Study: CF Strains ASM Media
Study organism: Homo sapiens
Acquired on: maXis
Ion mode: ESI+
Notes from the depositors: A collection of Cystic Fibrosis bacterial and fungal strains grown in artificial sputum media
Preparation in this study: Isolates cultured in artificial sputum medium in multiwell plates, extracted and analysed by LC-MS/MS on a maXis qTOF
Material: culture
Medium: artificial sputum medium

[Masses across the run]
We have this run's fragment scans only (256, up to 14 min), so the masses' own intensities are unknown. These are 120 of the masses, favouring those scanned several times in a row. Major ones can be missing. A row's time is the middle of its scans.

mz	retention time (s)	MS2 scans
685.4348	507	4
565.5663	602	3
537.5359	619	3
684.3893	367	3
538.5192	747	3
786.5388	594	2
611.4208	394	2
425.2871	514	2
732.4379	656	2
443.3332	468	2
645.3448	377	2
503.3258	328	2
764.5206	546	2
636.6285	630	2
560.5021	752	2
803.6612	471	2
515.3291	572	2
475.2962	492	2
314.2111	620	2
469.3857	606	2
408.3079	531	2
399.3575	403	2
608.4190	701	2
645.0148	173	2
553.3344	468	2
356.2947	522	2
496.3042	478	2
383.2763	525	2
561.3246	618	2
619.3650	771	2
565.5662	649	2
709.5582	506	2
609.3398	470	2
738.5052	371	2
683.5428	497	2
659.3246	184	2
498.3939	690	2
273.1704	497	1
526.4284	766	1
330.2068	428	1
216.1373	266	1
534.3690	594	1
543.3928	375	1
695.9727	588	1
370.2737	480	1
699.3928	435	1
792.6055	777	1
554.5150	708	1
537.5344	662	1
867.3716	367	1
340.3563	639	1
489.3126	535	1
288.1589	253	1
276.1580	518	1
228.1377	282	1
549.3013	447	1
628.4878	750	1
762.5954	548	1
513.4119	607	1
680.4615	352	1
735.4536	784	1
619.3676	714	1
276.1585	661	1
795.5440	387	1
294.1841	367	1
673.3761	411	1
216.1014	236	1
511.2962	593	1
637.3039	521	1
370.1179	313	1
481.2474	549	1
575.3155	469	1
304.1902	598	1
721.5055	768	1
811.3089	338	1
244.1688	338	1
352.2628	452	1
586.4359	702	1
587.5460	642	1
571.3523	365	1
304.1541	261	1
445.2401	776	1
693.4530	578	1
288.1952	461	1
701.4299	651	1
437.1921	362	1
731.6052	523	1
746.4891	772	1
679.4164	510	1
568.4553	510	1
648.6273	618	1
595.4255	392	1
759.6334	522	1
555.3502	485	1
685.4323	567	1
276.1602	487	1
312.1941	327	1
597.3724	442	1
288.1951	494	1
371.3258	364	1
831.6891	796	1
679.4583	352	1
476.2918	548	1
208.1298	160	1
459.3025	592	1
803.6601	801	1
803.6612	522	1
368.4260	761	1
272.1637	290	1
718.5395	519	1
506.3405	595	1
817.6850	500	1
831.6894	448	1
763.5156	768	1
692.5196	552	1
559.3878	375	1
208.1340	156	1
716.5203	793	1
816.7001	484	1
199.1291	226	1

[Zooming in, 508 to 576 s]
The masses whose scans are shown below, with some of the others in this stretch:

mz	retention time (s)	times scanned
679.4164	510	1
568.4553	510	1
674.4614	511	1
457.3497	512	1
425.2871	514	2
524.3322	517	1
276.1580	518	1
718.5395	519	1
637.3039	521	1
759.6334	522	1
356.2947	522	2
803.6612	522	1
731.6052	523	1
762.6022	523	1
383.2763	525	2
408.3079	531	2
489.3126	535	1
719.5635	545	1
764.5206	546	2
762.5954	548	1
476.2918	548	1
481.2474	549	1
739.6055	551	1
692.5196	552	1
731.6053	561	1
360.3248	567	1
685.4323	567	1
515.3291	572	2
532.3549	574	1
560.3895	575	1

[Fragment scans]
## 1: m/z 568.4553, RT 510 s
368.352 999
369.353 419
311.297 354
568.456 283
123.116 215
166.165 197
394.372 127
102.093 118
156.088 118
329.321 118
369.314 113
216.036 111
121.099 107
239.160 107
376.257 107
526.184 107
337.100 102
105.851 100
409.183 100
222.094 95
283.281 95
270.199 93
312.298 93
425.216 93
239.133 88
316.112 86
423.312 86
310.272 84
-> Best ion formula, uncertain: C33H62NO6+. This scan alone may not settle the call.

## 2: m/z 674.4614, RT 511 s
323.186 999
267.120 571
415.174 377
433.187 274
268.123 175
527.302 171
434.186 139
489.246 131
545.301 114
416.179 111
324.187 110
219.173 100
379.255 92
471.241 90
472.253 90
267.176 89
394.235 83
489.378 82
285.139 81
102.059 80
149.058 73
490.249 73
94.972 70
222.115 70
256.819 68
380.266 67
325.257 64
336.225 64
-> [M+NH4]+ of C39H60O8, probably CC(C)(C)c1cc(CCC(=O)OCC(CO)(CO)COC(=O)CCc2cc(C(C)(C)C)c(O)c(C(C)(C)C)c2)cc(C(C)(C)C)c1O.

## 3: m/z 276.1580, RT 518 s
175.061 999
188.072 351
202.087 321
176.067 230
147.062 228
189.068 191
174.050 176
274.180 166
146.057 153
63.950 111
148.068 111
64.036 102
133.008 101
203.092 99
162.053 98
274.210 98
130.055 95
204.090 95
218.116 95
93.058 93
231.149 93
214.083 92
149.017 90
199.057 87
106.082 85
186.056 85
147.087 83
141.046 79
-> Best ion formula, uncertain: C16H22NO3+.

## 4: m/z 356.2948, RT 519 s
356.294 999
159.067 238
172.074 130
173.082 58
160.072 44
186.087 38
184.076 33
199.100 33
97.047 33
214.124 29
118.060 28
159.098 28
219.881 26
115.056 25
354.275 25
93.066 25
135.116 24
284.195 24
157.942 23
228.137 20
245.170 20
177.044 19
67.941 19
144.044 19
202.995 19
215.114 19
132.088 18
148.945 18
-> Best ion formula, uncertain: C24H38NO+.

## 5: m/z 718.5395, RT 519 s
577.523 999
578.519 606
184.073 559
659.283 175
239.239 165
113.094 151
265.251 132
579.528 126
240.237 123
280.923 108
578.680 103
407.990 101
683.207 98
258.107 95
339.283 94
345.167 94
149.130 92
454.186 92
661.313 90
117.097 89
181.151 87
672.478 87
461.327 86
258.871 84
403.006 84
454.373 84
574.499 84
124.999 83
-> Composition C39H77NO8P+; not identified further. Likely class: Glycerophospholipids.
Annotated peaks: 577.523 C37H69O4+ loss of C2H8NO4P; 265.251 C18H33O+; 239.239 C16H31O+; 184.073 C5H15NO4P+; 124.999 C2H6O4P+

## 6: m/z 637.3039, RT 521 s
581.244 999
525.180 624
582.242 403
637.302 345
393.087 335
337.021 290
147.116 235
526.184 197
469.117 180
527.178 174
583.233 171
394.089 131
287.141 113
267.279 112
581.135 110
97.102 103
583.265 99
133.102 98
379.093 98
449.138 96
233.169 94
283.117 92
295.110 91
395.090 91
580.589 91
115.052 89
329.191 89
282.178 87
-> Best ion formula, uncertain: C23H46N6NaO13+.
Annotated peaks: 637.302 C23H46N6NaO13+ precursor; 581.244 C19H38N6NaO13+ loss of C4H8; 525.180 C15H30N6NaO13+ loss of C8H16; 469.117 C11H22N6NaO13+ loss of C12H24; 449.138 C15H26N2NaO12+ loss of C8H20N4O; 267.279 C17H35N2+; 147.116 C11H15+; 133.102 C10H13+; 97.102 C7H13+
Structure candidates for C23H46N6O13 [M+Na]+, most likely first: Neomycin, NCC1OC(OC2C(CO)OC(OC3C(O)C(N)CC(N)C3OC3OC(CN)C(O)C(O)C3N)C2O)C(N)C(O)C1O, p=0.10; something else, p=0.90

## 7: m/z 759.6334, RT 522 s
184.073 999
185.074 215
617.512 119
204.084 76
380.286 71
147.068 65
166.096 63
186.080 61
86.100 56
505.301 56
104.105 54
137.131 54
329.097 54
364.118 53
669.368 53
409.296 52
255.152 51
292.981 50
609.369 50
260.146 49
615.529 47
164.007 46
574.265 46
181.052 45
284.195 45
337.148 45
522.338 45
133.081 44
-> Lipid: SM 38:1;O2 (C43H87N2O6P, [M+H]+).
Annotated peaks: 184.073 C5H15NO4P+; 137.131 C10H17+

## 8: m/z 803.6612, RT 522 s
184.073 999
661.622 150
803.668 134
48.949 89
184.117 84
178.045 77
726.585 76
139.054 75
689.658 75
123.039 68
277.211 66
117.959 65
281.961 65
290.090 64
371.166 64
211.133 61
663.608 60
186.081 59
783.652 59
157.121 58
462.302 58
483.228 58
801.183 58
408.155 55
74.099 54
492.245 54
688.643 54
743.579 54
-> Tentatively the lipid SM 40:1;O3 (C45H91N2O7P, [M+H]+).
Annotated peaks: 803.668 C45H92N2O7P+ precursor; 726.585 C42H81NO6P+; 462.302 C23H45NO6P+; 277.211 C13H29N2O4+; 211.133 C12H19O3+; 184.073 C5H15NO4P+; 139.054 C11H7+; 123.039 C2H7N2O4+

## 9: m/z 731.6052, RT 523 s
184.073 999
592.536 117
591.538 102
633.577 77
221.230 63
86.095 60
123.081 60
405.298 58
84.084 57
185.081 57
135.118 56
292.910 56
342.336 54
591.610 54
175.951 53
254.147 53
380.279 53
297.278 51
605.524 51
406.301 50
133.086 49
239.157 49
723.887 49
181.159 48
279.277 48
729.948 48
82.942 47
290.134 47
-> Lipid: SM 36:1;O2 (C41H83N2O6P, [M+H]+).
Annotated peaks: 605.524 C35H74O5P+ loss of C6H10N2O; 591.610 C40H79O2+ loss of CH5N2O4P; 342.336 C21H44NO2+; 297.278 C19H37O2+; 184.073 C5H15NO4P+; 181.159 C12H21O+; 123.081 C8H11O+

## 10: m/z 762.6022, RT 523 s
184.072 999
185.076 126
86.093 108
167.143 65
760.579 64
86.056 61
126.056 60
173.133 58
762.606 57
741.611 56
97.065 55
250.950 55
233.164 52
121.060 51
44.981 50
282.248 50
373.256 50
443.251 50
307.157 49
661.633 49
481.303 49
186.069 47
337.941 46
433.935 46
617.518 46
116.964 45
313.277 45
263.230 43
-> phosphatidylcholine; PC 34:0; C42H84NO8P; [M+H]+.
Annotated peaks: 762.606 C42H85NO8P+ precursor; 617.518 C39H69O5+; 184.072 C5H15NO4P+; 173.133 C13H17+; 167.143 C11H19O+; 126.056 C6H8NO2+; 97.065 C6H9O+

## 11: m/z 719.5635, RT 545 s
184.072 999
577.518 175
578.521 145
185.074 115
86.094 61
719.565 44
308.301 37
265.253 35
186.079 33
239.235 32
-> Likely formula C39H79N2O7P ([M+H]+, ion C39H80N2O7P+).
Annotated peaks: 719.565 C39H80N2O7P+ precursor; 184.072 C5H15NO4P+

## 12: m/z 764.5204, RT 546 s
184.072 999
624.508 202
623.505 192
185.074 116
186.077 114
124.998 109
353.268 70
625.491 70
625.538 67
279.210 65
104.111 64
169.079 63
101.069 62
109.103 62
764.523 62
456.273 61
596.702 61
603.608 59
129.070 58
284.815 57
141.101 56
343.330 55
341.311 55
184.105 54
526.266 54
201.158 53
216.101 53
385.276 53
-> Best ion formula, uncertain: C43H75NO8P+. Likely class: Glycerophospholipids.
Annotated peaks: 764.523 C43H75NO8P+ precursor; 624.508 C37H71NO4P+ loss of C6H4O4; 623.505 C41H67O4+ loss of C2H8NO4P; 385.276 C25H37O3+; 353.268 C21H37O4+; 184.072 C5H15NO4P+; 129.070 C10H9+

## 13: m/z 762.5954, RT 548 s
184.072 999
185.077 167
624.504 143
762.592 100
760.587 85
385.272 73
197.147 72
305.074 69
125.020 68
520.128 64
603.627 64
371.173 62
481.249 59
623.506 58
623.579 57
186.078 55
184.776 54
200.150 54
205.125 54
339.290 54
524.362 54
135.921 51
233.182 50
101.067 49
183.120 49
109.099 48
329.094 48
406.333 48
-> Probably PC 34:0, C42H84NO8P, as [M+H]+.
Annotated peaks: 623.506 C34H72O7P+ loss of C8H13NO; 406.333 C25H44NO3+; 339.290 C21H39O3+; 184.072 C5H15NO4P+

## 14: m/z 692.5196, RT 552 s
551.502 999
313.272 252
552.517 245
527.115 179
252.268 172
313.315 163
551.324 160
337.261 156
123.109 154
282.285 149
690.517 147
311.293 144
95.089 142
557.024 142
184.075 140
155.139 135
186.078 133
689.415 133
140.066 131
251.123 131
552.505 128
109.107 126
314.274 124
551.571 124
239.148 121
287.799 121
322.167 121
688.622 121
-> Best ion formula, uncertain: C37H75NO8P+.

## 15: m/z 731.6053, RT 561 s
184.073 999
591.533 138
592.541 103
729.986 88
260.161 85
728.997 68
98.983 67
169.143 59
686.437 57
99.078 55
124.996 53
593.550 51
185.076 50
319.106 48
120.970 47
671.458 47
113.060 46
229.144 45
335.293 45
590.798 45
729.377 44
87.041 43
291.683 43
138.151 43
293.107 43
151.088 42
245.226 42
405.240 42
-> Level 3: SM 36:1;O2 | C41H83N2O6P | [M+H]+. Only the total of carbons and double bonds is known.
Annotated peaks: 592.541 C34H75NO4P+ loss of C7H9NO2; 405.240 C20H38O6P+; 245.226 C18H29+; 184.073 C5H15NO4P+; 113.060 C6H9O2+; 98.983 H4O4P+

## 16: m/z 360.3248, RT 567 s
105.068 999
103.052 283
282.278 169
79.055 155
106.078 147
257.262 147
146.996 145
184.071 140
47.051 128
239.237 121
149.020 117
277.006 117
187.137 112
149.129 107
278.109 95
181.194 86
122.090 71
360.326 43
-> Likely formula C24H41NO ([M+H]+, ion C24H42NO+). Some main peaks are unassigned, so the spectrum may be mixed.

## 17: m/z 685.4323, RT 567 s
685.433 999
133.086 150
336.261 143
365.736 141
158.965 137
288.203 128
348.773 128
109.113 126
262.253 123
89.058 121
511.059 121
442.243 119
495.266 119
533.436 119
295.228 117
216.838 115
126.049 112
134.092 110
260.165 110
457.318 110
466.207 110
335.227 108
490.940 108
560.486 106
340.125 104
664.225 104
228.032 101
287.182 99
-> Best ion formula, uncertain: C42H63NaO4P+. This ion alone may not settle the call.

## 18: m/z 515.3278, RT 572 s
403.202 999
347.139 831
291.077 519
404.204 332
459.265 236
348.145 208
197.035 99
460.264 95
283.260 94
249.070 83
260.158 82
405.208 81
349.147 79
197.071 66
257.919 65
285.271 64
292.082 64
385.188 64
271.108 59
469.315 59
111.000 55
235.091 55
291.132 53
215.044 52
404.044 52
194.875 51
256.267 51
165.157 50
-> Likely formula C31H47O4P ([M+H]+, ion C31H48O4P+).
Annotated peaks: 459.265 C27H40O4P+ loss of C4H8; 403.202 C23H32O4P+ loss of C8H16; 347.139 C19H24O4P+ loss of C12H24; 291.077 C15H16O4P+; 271.108 C13H20O4P+; 197.035 C9H10O3P+
Structure candidates for C31H47O4P [M+H]+, most likely first: CC(=O)CP(=O)(Oc1ccc(C(C)(C)C)cc1C(C)(C)C)Oc1ccc(C(C)(C)C)cc1C(C)(C)C (in silico), p=0.06; CC(C)(C)c1cc2c(c(C(C)(C)C)c1)OP(=O)(O)Oc1c(cc(C(C)(C)C)cc1C(C)(C)C)CCC2, p=0.06; something else, p=0.88

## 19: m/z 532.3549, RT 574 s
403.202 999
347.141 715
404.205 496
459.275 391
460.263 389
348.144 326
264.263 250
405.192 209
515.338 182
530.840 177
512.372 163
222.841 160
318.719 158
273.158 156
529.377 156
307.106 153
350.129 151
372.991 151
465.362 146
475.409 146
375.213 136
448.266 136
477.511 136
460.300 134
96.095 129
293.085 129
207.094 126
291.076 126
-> Appears at about the same time as scan 18, and the two masses fit one molecule, C31H47O4P, as [M+H]+ there and [M+NH4]+ here. From this scan alone: Best ion formula, uncertain: C33H46N3O3+. This scan alone may not settle the call.

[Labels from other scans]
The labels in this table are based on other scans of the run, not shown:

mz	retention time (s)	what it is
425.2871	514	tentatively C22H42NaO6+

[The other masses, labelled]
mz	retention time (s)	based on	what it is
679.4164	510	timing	probably [M+Na]+ of the molecule that gives 674.4614 (C39H60O8), usually a lab contaminant
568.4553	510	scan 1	tentatively C33H62NO6+
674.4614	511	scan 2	likely CC(C)(C)c1cc(CCC(=O)OCC(CO)(CO)COC(=O)CCc2cc(C(C)(C)C)c(O)c(C(C)(C)C)c2)cc(C(C)(C)C)c1O, C39H60O8 [M+NH4]+, usually a lab contaminant
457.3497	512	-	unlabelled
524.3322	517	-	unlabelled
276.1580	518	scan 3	tentatively C16H22NO3+
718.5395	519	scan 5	C39H77NO8P+
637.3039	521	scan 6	tentatively C23H46N6NaO13+
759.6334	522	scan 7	SM 38:1;O2, C43H87N2O6P [M+H]+
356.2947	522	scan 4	tentatively C24H38NO+
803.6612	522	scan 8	tentatively SM 40:1;O3, C45H91N2O7P [M+H]+
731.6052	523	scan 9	SM 36:1;O2, C41H83N2O6P [M+H]+
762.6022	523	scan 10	PC 34:0, C42H84NO8P [M+H]+
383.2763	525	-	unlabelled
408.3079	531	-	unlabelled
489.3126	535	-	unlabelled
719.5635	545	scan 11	probably C39H79N2O7P [M+H]+
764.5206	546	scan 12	tentatively C43H75NO8P+
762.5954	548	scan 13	likely PC 34:0, C42H84NO8P [M+H]+
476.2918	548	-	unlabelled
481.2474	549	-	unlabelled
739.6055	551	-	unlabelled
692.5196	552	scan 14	tentatively C37H75NO8P+
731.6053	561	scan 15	SM 36:1;O2, C41H83N2O6P [M+H]+
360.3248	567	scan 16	probably C24H41NO [M+H]+ (the spectrum may be mixed)
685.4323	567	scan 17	tentatively C42H63NaO4P+
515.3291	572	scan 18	probably C31H47O4P [M+H]+
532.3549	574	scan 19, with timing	tentatively C33H46N3O3+, though it may just be [M+NH4]+ of the molecule that gives 515.3291 (C31H47O4P)
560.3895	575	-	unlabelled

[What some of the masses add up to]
- At 511 s, 2 masses probably come from one molecule, likely CC(C)(C)c1cc(CCC(=O)OCC(CO)(CO)COC(=O)CCc2cc(C(C)(C)C)c(O)c(C(C)(C)C)c2)cc(C(C)(C)C)c1O (C39H60O8), usually a lab contaminant: 674.4614 [M+NH4]+ and 679.4164 [M+Na]+.